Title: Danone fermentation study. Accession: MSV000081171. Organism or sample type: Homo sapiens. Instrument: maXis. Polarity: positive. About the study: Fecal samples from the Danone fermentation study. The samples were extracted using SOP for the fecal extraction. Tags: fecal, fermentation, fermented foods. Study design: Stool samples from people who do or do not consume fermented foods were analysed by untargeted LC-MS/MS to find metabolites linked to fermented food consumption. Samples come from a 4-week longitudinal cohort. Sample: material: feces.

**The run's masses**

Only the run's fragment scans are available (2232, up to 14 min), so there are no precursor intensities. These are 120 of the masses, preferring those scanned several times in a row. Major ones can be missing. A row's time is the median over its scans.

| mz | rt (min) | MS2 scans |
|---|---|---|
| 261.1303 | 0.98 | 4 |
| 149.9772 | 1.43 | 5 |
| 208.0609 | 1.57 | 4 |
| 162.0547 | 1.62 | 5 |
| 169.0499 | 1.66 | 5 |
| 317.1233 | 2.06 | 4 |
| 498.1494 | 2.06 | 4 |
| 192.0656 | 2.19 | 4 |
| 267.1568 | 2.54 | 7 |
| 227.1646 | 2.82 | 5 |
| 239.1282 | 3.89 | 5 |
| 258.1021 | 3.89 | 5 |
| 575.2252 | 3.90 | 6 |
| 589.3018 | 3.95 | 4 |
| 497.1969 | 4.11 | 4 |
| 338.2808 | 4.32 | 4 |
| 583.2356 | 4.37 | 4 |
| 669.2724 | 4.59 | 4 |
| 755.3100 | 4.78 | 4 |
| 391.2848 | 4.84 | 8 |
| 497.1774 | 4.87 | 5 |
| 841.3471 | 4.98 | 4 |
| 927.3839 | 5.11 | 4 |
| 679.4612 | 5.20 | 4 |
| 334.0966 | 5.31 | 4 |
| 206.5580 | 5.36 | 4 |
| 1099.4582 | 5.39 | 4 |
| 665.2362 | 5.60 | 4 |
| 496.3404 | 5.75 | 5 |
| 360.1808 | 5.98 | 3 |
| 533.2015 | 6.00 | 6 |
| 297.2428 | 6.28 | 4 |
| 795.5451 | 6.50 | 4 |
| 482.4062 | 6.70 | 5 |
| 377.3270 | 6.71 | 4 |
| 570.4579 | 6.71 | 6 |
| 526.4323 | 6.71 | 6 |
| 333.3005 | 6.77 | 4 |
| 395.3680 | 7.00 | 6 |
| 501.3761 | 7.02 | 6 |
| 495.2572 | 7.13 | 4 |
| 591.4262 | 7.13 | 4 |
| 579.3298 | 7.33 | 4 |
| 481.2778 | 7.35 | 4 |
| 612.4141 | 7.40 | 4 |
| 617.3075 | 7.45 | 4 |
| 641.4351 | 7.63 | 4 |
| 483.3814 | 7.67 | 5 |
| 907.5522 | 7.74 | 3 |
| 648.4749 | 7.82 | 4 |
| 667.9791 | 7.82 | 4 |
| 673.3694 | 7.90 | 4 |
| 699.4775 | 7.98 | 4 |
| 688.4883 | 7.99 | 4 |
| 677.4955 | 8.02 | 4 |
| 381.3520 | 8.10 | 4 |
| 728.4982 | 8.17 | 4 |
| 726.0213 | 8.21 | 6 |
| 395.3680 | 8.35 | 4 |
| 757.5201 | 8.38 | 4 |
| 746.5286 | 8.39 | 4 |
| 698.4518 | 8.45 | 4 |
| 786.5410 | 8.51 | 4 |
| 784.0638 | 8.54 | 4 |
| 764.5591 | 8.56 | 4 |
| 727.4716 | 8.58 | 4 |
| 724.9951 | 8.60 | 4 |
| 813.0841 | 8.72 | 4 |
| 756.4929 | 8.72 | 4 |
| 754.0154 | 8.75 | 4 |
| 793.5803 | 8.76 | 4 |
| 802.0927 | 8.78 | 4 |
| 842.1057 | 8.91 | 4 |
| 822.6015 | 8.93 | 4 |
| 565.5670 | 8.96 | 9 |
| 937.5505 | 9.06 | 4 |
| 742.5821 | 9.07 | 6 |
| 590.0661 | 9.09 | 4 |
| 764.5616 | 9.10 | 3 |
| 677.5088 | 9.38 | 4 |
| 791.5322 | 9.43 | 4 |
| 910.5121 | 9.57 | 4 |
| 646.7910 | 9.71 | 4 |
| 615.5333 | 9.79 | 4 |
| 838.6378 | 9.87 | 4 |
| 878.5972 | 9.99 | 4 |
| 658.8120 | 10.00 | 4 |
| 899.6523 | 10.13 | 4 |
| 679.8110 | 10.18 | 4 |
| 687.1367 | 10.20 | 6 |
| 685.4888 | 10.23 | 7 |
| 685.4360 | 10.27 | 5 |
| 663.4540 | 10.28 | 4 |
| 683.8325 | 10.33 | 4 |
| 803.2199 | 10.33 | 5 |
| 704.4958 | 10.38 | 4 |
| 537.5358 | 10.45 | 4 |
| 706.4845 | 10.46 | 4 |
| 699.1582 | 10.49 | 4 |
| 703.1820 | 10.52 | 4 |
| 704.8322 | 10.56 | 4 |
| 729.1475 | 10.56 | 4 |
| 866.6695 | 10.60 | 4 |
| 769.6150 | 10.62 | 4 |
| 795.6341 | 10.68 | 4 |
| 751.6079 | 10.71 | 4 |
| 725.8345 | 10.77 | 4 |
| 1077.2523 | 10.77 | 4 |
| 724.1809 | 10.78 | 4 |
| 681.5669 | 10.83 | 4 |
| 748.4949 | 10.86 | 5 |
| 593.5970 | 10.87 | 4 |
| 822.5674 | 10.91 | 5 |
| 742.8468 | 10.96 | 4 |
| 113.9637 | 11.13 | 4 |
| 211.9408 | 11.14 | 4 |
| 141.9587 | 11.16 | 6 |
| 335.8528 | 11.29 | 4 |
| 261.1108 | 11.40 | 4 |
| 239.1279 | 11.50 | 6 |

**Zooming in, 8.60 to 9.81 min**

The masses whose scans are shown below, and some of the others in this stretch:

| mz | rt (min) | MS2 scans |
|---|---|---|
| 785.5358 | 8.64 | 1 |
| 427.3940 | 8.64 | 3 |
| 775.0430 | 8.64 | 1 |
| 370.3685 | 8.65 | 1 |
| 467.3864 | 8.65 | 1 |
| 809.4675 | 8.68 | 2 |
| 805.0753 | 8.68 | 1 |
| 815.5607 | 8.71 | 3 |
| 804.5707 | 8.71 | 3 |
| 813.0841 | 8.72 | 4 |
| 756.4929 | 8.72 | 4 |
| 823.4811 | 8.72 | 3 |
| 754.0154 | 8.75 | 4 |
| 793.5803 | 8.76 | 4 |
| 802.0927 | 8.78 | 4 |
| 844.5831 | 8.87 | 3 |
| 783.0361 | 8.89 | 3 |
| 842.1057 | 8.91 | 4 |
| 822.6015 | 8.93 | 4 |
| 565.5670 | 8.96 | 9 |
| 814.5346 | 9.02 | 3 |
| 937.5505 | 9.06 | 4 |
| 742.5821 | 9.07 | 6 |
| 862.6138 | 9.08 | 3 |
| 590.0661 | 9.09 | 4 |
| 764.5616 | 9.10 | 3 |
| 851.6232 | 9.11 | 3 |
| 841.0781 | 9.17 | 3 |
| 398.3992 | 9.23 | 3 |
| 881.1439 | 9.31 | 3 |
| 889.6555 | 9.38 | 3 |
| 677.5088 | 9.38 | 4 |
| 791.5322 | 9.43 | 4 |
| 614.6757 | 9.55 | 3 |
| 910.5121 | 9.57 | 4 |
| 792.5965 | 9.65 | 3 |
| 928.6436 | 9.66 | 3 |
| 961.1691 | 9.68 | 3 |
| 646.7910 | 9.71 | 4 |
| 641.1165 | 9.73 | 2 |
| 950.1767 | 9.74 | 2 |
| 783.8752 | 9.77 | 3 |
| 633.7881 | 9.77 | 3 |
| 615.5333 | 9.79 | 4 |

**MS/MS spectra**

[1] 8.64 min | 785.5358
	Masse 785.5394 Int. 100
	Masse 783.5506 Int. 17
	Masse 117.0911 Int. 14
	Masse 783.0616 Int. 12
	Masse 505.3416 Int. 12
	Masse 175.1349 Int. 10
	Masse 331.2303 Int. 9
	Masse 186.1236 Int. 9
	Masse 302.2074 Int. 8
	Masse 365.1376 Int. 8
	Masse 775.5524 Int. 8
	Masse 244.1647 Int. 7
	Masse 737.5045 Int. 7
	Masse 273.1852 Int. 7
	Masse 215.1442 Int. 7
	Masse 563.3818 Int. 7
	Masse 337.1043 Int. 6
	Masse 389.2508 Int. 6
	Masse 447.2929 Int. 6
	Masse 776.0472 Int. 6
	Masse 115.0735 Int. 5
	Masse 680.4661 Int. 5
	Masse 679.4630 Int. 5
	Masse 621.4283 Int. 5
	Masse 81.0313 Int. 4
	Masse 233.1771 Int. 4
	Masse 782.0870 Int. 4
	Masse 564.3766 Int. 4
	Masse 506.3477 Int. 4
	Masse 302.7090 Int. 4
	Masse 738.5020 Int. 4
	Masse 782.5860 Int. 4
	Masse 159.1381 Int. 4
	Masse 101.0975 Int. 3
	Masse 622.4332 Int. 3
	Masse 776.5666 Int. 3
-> Fragments with one fitting formula: 159.1381 C9H19O2+, 117.0911 C6H13O2+.

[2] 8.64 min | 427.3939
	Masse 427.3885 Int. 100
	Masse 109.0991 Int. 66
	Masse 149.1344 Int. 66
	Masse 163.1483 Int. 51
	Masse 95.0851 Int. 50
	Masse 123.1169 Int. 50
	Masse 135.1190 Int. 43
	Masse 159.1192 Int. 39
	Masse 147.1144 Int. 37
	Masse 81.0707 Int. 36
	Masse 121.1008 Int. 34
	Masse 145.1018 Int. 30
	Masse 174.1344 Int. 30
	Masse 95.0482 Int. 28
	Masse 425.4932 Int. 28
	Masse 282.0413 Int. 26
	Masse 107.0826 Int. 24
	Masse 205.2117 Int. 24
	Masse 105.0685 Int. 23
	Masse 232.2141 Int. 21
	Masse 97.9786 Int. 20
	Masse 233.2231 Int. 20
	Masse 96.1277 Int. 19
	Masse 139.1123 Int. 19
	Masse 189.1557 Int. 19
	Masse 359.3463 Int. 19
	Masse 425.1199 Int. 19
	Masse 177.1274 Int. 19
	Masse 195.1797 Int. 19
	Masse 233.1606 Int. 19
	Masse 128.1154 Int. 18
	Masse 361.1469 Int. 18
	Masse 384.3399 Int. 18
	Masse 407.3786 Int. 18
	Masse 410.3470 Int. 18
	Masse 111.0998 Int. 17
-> Composition C30H51O+; not identified further.

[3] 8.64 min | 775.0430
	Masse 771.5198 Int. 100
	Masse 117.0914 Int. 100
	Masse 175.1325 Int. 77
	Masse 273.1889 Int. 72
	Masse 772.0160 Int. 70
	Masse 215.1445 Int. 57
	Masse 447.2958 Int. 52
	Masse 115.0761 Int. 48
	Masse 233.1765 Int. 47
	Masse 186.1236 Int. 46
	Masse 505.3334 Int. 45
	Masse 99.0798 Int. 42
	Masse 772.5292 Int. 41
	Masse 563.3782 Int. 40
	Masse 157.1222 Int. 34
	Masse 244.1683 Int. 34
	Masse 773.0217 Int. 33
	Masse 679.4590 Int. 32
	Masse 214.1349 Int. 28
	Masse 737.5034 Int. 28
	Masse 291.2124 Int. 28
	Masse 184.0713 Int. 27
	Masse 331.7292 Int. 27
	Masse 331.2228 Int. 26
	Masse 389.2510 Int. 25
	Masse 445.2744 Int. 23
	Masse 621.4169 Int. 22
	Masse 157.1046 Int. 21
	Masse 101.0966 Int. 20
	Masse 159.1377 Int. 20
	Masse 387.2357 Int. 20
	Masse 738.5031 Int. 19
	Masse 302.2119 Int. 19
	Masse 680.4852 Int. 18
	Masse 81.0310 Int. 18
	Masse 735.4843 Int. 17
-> Fragments with one fitting formula: 157.1222 C9H17O2+, 117.0914 C6H13O2+, 115.0761 C6H11O2+, 101.0966 C6H13O+.

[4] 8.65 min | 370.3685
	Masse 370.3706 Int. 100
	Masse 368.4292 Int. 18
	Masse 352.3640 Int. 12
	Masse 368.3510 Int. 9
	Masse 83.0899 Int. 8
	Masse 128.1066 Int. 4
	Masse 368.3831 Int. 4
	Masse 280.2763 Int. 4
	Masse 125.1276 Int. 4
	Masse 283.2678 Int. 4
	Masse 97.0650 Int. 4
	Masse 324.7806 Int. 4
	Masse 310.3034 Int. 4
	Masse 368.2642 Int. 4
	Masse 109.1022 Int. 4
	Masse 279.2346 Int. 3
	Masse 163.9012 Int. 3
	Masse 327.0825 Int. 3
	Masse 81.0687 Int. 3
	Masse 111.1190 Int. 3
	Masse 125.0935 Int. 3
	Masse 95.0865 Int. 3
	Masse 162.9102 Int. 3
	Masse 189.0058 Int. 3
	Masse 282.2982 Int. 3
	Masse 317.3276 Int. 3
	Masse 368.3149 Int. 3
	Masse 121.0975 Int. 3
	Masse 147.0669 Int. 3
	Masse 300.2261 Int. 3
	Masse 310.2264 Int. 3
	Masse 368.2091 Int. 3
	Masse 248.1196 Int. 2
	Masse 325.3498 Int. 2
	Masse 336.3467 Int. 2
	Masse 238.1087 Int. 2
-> Fragments with one fitting formula: 121.0975 C4H13N2O2+, 97.0650 C6H9O+.

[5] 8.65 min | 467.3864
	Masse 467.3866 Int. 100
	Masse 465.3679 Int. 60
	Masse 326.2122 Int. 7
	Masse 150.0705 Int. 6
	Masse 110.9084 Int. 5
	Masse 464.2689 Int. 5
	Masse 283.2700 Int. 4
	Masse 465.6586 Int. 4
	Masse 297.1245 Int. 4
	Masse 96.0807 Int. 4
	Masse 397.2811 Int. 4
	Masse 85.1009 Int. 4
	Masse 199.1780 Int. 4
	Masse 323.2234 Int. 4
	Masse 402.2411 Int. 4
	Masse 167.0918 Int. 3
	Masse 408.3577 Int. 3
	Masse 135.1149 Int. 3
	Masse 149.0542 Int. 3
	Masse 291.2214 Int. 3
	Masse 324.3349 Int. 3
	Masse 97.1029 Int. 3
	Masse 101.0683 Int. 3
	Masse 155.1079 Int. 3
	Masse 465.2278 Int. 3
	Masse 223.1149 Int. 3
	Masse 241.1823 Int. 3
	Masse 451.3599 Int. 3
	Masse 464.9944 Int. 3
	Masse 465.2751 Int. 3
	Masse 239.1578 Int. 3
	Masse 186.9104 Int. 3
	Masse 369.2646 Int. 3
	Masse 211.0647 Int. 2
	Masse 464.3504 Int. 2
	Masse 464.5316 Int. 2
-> Ion formula probably C30H52NaO2+. This scan alone may not settle the call.

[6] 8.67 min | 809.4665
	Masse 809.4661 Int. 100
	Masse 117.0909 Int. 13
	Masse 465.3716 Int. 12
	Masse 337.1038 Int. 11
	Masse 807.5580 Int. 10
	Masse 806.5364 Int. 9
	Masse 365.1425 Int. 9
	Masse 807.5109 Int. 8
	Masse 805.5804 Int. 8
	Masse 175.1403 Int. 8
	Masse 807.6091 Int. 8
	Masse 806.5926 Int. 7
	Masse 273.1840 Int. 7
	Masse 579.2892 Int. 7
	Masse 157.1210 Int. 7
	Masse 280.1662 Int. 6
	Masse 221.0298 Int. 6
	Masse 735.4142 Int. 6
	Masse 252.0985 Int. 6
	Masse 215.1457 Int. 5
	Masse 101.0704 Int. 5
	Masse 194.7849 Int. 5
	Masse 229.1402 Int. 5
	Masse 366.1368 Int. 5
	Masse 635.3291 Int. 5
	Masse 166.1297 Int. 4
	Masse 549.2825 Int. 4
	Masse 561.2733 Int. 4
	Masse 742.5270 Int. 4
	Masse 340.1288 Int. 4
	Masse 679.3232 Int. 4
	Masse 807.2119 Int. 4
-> Ion formula probably C43H69O14+. This scan alone may not settle the call.

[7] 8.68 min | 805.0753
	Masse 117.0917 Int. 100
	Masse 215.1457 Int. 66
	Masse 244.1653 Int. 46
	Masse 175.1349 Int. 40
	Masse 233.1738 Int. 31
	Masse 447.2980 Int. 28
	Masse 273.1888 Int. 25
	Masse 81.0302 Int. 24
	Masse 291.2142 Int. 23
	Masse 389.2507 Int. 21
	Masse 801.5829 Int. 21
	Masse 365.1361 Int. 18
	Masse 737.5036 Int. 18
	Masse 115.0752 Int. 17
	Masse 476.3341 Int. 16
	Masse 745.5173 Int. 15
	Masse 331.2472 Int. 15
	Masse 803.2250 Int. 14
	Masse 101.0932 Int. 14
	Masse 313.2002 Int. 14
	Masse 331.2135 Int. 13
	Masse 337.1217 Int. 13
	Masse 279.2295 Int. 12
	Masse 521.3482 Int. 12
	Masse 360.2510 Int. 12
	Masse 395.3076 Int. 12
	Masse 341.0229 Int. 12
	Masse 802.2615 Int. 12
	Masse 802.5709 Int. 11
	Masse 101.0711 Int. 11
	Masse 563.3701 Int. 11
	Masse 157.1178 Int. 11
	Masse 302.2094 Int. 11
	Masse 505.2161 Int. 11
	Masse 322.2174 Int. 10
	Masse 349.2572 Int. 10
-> Fragments with one fitting formula: 117.0917 C6H13O2+, 115.0752 C6H11O2+, 101.0711 C4H9N2O+.

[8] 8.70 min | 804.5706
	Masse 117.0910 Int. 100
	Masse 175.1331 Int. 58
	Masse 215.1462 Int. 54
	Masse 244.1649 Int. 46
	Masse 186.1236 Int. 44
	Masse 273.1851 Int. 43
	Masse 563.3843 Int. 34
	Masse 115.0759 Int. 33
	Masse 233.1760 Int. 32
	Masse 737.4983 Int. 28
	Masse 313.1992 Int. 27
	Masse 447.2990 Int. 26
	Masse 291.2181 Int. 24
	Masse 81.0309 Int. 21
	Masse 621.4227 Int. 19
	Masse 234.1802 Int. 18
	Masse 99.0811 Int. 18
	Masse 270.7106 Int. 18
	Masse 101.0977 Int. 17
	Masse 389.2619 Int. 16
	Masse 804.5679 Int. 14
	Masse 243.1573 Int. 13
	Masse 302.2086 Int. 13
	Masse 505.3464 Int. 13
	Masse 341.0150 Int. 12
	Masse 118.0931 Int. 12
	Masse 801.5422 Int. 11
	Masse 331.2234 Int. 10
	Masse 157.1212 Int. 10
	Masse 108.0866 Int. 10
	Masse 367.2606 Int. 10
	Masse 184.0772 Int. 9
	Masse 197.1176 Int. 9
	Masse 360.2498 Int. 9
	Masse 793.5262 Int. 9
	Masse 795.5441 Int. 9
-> Fragments with one fitting formula: 117.0910 C6H13O2+, 115.0759 C6H11O2+, 99.0811 C6H11O+.

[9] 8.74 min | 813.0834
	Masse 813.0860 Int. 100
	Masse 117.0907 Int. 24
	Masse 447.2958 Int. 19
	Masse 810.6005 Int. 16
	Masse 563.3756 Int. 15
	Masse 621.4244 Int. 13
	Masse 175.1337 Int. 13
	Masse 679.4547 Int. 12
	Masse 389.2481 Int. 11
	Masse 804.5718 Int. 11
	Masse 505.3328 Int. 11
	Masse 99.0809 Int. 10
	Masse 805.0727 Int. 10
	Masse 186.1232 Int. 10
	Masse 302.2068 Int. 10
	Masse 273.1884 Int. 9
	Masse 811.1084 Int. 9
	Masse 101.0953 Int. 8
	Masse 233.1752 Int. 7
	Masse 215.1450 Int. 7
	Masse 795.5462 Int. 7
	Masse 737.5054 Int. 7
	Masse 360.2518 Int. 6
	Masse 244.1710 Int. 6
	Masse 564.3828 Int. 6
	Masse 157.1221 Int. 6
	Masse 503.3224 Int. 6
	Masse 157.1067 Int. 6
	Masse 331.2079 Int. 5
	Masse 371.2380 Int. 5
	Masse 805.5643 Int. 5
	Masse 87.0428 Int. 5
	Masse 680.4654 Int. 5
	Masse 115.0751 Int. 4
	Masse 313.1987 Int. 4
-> Fragments with one fitting formula: 115.0751 C6H11O2+, 99.0809 C6H11O+.

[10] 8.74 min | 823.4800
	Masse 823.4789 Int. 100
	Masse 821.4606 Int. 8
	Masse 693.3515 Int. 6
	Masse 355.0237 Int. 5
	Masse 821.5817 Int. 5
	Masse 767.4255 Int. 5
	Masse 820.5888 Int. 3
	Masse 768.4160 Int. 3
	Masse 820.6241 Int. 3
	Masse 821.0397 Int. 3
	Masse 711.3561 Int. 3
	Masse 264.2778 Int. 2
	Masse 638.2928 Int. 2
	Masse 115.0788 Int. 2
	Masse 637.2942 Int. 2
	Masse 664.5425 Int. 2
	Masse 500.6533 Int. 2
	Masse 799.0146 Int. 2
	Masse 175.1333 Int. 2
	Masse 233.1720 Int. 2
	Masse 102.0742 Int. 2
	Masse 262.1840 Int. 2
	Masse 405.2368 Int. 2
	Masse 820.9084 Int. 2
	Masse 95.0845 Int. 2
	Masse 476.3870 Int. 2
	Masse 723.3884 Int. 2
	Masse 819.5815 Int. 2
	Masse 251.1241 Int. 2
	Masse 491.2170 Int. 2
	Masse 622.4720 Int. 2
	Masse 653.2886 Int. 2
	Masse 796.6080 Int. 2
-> Ion formula probably C42H72NaO14+. This scan alone may not settle the call.

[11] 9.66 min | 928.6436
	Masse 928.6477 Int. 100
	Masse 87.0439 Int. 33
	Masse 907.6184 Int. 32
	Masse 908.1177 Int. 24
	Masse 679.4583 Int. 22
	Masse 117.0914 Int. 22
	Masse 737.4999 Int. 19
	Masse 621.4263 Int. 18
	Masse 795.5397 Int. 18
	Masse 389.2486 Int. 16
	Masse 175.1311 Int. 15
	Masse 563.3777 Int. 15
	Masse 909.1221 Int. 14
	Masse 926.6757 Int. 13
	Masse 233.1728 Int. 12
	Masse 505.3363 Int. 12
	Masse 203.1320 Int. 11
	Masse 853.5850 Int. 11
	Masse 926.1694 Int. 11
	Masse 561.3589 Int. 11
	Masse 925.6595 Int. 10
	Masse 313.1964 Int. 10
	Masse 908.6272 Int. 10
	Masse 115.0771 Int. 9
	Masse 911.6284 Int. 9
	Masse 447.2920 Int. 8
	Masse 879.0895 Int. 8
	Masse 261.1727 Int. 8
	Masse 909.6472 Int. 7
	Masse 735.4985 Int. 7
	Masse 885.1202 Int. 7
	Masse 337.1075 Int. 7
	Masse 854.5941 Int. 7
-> Fragments with one fitting formula: 117.0914 C6H13O2+, 87.0439 C4H7O2+.

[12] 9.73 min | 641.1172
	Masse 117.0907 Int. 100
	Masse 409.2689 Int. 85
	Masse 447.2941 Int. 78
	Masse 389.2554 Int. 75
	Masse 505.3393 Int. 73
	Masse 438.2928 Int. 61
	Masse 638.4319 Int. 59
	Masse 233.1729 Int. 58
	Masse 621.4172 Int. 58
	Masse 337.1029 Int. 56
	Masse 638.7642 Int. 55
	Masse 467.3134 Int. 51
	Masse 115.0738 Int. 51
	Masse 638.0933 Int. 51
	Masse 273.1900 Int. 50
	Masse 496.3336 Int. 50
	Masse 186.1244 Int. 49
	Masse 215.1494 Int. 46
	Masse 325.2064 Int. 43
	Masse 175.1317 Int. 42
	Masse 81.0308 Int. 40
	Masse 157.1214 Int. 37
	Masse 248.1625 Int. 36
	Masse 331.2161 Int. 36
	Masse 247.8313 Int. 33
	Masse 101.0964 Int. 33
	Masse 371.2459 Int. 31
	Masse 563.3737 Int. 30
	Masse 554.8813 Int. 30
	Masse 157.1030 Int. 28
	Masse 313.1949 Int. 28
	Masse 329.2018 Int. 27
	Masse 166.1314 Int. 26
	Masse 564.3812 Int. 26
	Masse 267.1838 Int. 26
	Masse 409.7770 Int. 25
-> Ion formula probably C30H25O16+. This scan alone may not settle the call. Some main peaks are unassigned, so the spectrum may be mixed.

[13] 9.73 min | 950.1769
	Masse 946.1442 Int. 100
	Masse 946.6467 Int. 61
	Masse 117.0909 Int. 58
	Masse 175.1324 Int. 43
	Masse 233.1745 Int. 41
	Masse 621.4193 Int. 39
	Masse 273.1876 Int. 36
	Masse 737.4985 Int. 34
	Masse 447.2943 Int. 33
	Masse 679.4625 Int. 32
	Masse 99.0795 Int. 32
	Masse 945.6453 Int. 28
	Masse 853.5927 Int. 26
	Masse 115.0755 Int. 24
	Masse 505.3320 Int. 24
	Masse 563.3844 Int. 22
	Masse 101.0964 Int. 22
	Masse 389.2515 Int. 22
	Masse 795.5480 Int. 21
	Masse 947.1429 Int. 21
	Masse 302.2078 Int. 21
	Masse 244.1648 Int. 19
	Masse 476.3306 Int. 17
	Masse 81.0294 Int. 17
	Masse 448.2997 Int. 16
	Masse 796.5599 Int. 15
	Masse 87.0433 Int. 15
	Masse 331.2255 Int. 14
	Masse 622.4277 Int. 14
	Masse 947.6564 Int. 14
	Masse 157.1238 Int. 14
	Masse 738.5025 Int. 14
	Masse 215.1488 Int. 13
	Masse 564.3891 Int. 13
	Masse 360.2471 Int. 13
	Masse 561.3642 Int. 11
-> Fragments with one fitting formula: 117.0909 C6H13O2+, 115.0755 C6H11O2+, 101.0964 C6H13O+.

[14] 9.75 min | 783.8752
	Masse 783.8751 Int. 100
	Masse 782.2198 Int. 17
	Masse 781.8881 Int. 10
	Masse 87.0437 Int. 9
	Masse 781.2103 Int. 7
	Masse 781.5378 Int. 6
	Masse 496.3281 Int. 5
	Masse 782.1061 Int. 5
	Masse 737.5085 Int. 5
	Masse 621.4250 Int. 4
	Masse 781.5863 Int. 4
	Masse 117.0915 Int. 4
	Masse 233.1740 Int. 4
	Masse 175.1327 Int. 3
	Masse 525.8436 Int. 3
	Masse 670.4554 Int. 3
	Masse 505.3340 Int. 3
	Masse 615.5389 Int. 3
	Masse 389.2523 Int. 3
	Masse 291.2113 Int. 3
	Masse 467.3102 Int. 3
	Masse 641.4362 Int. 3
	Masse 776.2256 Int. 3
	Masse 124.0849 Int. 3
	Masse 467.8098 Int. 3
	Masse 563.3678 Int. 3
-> Fragments with one fitting formula: 117.0915 C6H13O2+, 87.0437 C4H7O2+.

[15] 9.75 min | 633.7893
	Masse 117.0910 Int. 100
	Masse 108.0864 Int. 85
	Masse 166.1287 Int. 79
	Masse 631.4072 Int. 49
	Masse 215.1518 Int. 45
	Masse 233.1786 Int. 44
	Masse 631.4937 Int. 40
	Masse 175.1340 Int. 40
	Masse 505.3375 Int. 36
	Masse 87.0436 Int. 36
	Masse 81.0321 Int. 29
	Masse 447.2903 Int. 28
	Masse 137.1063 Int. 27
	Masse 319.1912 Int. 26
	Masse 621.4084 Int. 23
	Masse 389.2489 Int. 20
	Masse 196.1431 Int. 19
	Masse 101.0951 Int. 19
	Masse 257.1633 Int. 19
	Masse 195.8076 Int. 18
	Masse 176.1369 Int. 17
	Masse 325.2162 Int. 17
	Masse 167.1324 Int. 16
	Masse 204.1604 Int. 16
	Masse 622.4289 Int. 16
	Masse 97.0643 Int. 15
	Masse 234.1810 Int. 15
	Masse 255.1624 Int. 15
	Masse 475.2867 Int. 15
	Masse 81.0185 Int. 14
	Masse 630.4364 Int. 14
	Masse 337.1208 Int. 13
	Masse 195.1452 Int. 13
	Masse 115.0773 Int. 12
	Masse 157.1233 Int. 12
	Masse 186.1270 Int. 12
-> Fragments with one fitting formula: 117.0910 C6H13O2+, 87.0436 C4H7O2+.

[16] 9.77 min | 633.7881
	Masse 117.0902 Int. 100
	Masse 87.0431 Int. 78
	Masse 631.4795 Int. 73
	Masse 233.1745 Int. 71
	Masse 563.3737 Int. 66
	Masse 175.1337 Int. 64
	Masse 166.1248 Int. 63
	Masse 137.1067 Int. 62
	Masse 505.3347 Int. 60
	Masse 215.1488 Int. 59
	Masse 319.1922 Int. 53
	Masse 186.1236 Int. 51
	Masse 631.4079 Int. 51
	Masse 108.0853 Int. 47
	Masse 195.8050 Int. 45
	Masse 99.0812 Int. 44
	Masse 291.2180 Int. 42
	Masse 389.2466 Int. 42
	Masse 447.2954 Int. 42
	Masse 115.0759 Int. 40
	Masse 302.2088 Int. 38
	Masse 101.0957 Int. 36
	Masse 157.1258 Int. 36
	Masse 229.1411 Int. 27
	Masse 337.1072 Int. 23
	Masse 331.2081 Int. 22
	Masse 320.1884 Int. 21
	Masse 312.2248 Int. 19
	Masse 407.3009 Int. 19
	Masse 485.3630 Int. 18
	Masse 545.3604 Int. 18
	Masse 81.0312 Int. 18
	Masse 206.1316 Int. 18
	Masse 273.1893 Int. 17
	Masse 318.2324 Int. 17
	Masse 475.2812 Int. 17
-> Fragments with one fitting formula: 115.0759 C6H11O2+, 99.0812 C6H11O+.

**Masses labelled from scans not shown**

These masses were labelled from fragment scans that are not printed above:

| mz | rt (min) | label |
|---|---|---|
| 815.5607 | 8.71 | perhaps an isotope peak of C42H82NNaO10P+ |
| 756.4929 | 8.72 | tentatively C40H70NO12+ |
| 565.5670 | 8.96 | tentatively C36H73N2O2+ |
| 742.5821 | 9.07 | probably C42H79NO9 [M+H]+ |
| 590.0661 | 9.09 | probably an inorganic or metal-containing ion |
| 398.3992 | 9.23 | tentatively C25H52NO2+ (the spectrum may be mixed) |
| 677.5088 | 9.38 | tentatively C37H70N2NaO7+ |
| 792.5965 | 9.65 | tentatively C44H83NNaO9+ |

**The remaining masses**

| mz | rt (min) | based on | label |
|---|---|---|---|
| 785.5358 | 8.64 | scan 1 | unlabelled |
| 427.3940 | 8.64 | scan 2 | probably C30H51O+ |
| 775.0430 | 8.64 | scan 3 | unlabelled |
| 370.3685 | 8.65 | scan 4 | unlabelled |
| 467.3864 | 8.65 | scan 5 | tentatively C30H52NaO2+ |
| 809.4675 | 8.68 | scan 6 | tentatively C43H69O14+ |
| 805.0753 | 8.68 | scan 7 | unlabelled |
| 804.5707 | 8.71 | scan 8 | unlabelled |
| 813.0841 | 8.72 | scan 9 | unlabelled |
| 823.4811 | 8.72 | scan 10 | tentatively C42H72NaO14+ |
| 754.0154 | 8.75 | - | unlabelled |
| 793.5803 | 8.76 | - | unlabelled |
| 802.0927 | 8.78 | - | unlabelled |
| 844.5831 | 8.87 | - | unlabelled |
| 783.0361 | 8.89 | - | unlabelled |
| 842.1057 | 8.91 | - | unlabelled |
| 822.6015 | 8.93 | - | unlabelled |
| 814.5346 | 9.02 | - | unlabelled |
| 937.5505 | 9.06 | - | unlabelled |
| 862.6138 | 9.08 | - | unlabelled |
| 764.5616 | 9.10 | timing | probably [M+Na]+ of the molecule that gives 742.5821 (C42H79NO9) |
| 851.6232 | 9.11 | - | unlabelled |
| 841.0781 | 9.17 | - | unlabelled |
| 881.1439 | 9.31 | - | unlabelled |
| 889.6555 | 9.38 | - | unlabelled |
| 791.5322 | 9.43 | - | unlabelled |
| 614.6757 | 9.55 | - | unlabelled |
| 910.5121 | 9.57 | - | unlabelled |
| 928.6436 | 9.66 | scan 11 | unlabelled |
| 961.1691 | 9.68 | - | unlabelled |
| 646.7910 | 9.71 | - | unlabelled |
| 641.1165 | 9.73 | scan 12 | tentatively C30H25O16+ (the spectrum may be mixed) |
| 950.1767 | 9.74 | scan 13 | unlabelled |
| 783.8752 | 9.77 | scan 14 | unlabelled |
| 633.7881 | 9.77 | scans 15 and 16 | unlabelled |
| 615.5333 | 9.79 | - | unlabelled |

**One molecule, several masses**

- At 9.07 min, 2 masses probably come from one molecule, C42H79NO9: 742.5821 [M+H]+ and 764.5616 [M+Na]+.